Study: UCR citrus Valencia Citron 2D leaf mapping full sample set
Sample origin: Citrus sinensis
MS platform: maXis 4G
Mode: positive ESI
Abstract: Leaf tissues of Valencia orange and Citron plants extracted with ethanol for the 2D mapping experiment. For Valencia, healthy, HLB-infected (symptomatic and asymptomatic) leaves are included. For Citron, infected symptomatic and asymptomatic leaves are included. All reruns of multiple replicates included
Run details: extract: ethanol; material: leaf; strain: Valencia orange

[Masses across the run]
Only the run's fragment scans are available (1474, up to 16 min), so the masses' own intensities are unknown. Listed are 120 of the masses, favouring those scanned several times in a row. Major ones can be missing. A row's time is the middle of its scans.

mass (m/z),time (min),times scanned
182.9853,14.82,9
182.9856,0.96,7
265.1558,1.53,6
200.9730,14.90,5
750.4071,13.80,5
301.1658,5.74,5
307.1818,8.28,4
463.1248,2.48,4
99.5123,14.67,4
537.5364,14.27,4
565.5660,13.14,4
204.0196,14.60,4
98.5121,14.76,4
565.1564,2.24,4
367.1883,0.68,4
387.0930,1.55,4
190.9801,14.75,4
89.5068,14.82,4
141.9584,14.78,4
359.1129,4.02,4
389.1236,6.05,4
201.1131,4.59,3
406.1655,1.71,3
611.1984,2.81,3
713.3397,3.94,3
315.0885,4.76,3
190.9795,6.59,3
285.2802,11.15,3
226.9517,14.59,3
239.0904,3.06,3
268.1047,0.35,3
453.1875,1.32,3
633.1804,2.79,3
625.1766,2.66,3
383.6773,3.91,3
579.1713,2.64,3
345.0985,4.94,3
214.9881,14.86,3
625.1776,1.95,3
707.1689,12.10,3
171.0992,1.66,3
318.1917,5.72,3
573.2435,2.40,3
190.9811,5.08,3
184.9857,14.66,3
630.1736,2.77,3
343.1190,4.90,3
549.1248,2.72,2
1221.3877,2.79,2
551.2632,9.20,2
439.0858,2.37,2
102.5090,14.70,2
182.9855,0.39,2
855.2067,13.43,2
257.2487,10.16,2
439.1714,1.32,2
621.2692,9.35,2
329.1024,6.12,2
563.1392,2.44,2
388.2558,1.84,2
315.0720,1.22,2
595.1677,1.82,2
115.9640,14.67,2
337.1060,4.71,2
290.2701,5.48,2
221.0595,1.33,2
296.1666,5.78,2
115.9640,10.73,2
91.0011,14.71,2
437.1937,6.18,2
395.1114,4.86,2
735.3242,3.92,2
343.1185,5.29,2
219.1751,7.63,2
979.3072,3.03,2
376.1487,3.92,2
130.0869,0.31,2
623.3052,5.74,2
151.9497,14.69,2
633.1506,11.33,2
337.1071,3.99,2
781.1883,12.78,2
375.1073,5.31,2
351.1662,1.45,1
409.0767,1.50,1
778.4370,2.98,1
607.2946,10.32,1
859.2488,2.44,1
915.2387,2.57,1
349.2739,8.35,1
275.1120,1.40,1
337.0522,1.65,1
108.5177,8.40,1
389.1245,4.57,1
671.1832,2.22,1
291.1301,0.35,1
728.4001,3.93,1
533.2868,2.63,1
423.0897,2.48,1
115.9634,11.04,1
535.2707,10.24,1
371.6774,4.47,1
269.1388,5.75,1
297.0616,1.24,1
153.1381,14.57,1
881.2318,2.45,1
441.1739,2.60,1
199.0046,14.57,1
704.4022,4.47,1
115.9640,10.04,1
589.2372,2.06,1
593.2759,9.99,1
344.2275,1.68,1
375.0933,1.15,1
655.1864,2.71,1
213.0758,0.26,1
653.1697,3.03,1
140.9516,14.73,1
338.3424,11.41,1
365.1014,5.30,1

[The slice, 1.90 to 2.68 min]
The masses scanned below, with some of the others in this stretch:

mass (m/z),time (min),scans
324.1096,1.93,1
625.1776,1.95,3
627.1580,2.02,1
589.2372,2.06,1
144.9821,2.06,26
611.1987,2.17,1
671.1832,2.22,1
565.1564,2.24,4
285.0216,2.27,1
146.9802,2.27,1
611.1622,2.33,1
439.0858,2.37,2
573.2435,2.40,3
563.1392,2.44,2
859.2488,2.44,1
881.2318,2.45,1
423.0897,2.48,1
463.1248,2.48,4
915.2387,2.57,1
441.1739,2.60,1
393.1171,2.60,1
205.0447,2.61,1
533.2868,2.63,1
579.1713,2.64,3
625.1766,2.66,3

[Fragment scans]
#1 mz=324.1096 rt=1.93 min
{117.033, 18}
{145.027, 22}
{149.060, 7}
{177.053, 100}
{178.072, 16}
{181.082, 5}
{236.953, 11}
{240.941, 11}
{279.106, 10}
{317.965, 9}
Ion C15H18NO7+, likely [M+H]+ of C15H17NO7; structure open. (p = 0.95).
Peak assignments:
- 117.033 C8H5O+
- 145.027 C9H5O2+
- 149.060 C9H9O2+
- 177.053 C10H9O3+
- 178.072 C6H12NO5+

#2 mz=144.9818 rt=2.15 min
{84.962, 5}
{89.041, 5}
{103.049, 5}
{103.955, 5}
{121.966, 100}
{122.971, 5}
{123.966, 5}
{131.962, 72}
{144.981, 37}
Likely inorganic or metal-containing ion. (p = 0.80)

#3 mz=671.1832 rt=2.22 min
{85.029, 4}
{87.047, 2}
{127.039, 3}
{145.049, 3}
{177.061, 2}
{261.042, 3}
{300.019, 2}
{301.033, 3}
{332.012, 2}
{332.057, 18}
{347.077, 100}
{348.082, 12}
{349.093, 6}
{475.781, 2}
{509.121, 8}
Ion C29H35O18+, likely [M+H]+ of C29H34O18; structure open. (p = 0.94).
Structure candidates for C29H34O18 [M+H]+, most likely first:
- COc1cc(-c2oc3cc(O)c(OC)c(O)c3c(=O)c2OC2OC(COC3OC(CO)C(O)C(O)C3O)C(O)C(O)C2O)ccc1O: 0.08
- Limocitrin 3-O-sophoroside, COc1cc(-c2oc3c(OC)c(O)cc(O)c3c(=O)c2OC2OC(CO)C(O)C(O)C2OC2OC(CO)C(O)C(O)C2O)ccc1O: 0.03
- COc1cc(-c2oc3c(OC)c(O)cc(O)c3c(=O)c2OC2OC(COC3OC(CO)C(O)C(O)C3O)C(O)C(O)C2O)ccc1O (in silico): 0.03
- other: 0.86
Peak assignments:
- 85.029 C4H5O2+
- 347.077 C17H15O8+
- 349.093 C17H17O8+

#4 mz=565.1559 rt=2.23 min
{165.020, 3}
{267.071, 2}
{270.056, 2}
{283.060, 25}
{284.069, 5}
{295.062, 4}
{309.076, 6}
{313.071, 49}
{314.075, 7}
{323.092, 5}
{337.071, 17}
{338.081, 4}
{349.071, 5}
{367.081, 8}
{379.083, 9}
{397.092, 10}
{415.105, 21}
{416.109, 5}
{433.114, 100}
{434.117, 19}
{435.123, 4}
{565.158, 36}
Ion C26H29O14+, likely [M+H]+ of C26H28O14; structure open. (p = 1.00). Class: Flavonoids.
Structure candidates for C26H28O14 [M+H]+, most likely first:
- Isovitexin 2''-O-arabinoside, O=c1cc(-c2ccc(O)cc2)oc2cc(O)c(C3OC(CO)C(O)C(O)C3OC3OCC(O)C(O)C3O)c(O)c12: 0.10
- O=c1cc(-c2ccc(O)cc2)oc2c(C3OC(CO)C(O)C(O)C3OC3OCC(O)C(O)C3O)c(O)cc(O)c12: 0.06
- O=c1cc(-c2ccc(O)cc2)oc2c(C3OC(CO)C(O)C(O)C3OC3OC(CO)C(O)C3O)c(O)cc(O)c12: 0.04
- other: 0.80
Peak assignments:
- 283.060 C16H11O5+
- 309.076 C18H13O5+
- 313.071 C17H13O6+
- 323.092 C19H15O5+
- 337.071 C19H13O6+
- 367.081 C20H15O7+
- 379.083 C14H19O12+
- 397.092 C21H17O8+
- 415.105 C14H23O14+
- 433.114 C21H21O10+
- 565.158 C26H29O14+ precursor

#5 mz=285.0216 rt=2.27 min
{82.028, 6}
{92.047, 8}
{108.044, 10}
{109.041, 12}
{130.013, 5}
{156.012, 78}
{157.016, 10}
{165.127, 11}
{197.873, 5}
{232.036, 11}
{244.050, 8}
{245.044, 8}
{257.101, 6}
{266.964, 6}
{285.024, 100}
Formula: undetermined. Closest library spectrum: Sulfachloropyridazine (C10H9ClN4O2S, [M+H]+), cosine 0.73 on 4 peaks; too weak to name it.

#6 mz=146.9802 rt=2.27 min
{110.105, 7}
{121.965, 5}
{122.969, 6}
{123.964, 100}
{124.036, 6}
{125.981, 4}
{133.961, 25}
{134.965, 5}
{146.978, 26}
Likely inorganic or metal-containing ion. (p = 0.80)

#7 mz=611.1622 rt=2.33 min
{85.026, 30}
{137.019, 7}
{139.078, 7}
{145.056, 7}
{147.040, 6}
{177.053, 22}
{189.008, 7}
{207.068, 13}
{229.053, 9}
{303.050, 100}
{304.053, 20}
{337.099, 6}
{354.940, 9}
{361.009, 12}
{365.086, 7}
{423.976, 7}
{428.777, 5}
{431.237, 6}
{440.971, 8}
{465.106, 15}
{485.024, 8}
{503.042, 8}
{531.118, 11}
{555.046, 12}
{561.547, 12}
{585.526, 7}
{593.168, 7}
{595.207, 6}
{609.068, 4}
The ion is C27H31O16+.

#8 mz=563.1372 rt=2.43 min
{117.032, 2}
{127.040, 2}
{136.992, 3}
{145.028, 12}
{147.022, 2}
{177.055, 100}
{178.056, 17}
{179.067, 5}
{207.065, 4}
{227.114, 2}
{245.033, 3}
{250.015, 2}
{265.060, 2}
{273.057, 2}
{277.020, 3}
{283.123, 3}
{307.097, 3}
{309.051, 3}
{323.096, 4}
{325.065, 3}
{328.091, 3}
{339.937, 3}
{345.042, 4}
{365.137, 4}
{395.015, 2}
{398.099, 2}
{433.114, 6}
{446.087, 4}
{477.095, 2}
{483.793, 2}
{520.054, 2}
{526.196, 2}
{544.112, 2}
Best ion formula, uncertain: C26H27O14+. (p = 0.82).
Structure candidates for C26H26O14 [M+H]+, most likely first:
- COc1cc(C=CC(=O)OC(C(=O)O)C(O)C(OC(=O)C=Cc2ccc(O)c(OC)c2)C(O)C(=O)O)ccc1O: 0.26
- COc1cc(C=CC(=O)OC(C(=O)O)C(O)C(O)C(OC(=O)C=Cc2ccc(O)c(OC)c2)C(=O)O)ccc1O (in silico): 0.09
- other: 0.65
Peak assignments:
- 145.028 C9H5O2+
- 177.055 C10H9O3+
- 365.137 C22H21O5+
- 433.114 C21H21O10+

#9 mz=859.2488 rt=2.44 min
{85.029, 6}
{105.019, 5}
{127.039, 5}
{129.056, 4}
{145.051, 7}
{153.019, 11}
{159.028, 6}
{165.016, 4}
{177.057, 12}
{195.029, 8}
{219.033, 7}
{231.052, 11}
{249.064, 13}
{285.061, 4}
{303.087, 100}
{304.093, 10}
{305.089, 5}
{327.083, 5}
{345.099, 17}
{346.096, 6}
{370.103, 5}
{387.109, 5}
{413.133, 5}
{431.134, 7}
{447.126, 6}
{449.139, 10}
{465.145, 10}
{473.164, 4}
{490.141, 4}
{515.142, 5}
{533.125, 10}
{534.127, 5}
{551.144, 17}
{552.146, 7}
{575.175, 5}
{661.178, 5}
Ion C37H47O23+, likely [M+H]+ of C37H46O23; structure open. (p = 0.90). Class: Flavonoids.
Peak assignments:
- 85.029 C4H5O2+
- 105.019 C3H5O4+
- 127.039 C6H7O3+
- 159.028 C6H7O5+
- 195.029 C9H7O5+
- 303.087 C16H15O6+
- 345.099 C11H21O12+
- 413.133 C33H17+
- 431.134 C22H23O9+
- 447.126 C22H23O10+
- 533.125 C25H25O13+
- 551.144 C18H31O19+
- 575.175 C28H31O13+

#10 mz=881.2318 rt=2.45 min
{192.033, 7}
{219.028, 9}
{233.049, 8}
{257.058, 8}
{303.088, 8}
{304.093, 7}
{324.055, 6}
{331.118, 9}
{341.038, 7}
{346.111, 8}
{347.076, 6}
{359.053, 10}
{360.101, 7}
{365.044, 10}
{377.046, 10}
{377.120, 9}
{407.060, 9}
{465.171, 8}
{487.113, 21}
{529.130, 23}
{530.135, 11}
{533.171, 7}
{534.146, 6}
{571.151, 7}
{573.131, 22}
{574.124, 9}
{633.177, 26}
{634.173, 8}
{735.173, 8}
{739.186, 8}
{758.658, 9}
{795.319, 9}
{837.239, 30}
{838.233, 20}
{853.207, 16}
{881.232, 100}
Comes out with scan 9, and the two masses fit one molecule, C37H46O23, as [M+H]+ there and [M+Na]+ here. The ion is then C37H46NaO23+.
Peak assignments:
- 219.028 C11H7O5+
- 331.118 C18H19O6+
- 347.076 C17H15O8+
- 487.113 C13H27O19+
- 573.131 C20H29O19+
- 735.173 C31H36NaO19+
- 837.239 C36H46NaO21+
- 881.232 C37H46NaO23+ precursor

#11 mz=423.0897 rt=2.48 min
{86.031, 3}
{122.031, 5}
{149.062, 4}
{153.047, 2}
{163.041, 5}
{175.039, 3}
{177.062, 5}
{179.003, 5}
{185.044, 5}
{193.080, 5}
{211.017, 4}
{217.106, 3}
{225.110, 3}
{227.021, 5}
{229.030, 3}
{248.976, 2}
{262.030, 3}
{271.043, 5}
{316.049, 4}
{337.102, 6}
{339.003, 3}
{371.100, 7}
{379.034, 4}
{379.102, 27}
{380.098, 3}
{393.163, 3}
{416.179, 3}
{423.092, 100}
Best ion formula, uncertain: C17H20NaO11+. A better scan would help confirm this.

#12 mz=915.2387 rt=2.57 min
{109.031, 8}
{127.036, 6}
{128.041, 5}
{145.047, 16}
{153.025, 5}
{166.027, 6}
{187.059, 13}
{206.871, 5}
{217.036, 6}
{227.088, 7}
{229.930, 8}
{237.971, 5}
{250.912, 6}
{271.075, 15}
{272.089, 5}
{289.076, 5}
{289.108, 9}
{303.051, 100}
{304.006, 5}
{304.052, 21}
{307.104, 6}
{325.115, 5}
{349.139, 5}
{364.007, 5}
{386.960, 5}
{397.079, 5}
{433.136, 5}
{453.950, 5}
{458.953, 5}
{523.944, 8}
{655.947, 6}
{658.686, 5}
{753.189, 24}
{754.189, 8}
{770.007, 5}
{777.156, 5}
Best ion formula, uncertain: C39H47O25+. (p = 0.80). Class: Flavonoids.
Peak assignments:
- 187.059 C8H11O5+
- 271.075 C19H11O2+
- 289.076 C8H17O11+
- 289.108 C16H17O5+
- 303.051 C15H11O7+
- 307.104 C12H19O9+
- 433.136 C18H25O12+

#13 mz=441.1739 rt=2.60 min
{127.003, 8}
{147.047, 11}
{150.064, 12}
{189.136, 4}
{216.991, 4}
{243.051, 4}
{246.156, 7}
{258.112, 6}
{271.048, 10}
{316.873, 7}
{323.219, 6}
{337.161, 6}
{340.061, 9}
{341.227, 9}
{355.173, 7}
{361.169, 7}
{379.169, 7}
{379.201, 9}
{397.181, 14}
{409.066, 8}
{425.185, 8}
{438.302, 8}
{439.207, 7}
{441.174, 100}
Best ion formula, uncertain: C19H30NaO10+. A better scan would help confirm this.

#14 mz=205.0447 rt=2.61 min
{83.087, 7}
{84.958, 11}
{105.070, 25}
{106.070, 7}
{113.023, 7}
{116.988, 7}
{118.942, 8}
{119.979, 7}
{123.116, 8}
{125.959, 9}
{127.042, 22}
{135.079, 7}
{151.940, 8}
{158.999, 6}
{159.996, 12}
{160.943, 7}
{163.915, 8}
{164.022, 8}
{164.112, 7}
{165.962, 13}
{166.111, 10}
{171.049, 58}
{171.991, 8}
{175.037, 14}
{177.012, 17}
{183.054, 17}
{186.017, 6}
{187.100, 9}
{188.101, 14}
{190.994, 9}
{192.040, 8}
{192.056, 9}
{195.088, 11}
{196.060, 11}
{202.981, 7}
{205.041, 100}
Mass differences fit C2H4 to 177.012. Formula: undetermined. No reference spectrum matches.

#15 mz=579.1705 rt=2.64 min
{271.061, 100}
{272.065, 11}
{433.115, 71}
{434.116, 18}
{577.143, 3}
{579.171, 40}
Tentatively Isorhoifolin, CC1OC(OCC2OC(Oc3cc(O)c4c(=O)cc(-c5ccc(O)cc5)oc4c3)C(O)C(O)C2O)C(O)C(O)C1O or a related isomer (C27H30O14, [M+H]+). (p = 0.68).
Peak assignments:
- 271.061 C15H11O5+
- 433.115 C21H21O10+
- 579.171 C27H31O14+ precursor

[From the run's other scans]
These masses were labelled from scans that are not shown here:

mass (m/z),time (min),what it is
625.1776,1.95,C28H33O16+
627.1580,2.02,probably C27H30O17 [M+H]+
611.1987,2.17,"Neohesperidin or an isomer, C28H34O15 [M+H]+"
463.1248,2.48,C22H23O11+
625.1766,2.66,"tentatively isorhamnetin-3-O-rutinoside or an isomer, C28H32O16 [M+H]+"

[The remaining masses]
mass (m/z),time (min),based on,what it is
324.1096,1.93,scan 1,probably C15H17NO7 [M+H]+
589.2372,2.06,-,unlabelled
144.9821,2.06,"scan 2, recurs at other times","probably an inorganic or metal-containing ion (perhaps background, or a peak's tail)"
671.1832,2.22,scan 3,probably C29H34O18 [M+H]+
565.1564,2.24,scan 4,probably C26H28O14 [M+H]+
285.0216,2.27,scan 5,unlabelled
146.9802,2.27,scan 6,probably an inorganic or metal-containing ion
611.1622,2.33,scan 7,probably C27H31O16+
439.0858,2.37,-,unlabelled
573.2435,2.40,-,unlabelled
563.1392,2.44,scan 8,tentatively C26H27O14+
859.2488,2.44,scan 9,probably C37H46O23 [M+H]+
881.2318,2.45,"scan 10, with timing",probably [M+Na]+ of the molecule that gives 859.2488 (C37H46O23)
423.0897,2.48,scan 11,tentatively C17H20NaO11+
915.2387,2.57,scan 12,tentatively C39H47O25+
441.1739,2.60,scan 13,tentatively C19H30NaO10+
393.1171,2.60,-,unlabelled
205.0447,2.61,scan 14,unlabelled
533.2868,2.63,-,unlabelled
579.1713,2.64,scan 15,"tentatively Isorhoifolin or an isomer, C27H30O14 [M+H]+"

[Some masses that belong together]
- At 2.44 min, 2 masses probably come from one molecule, C37H46O23: 859.2488 [M+H]+ and 881.2318 [M+Na]+.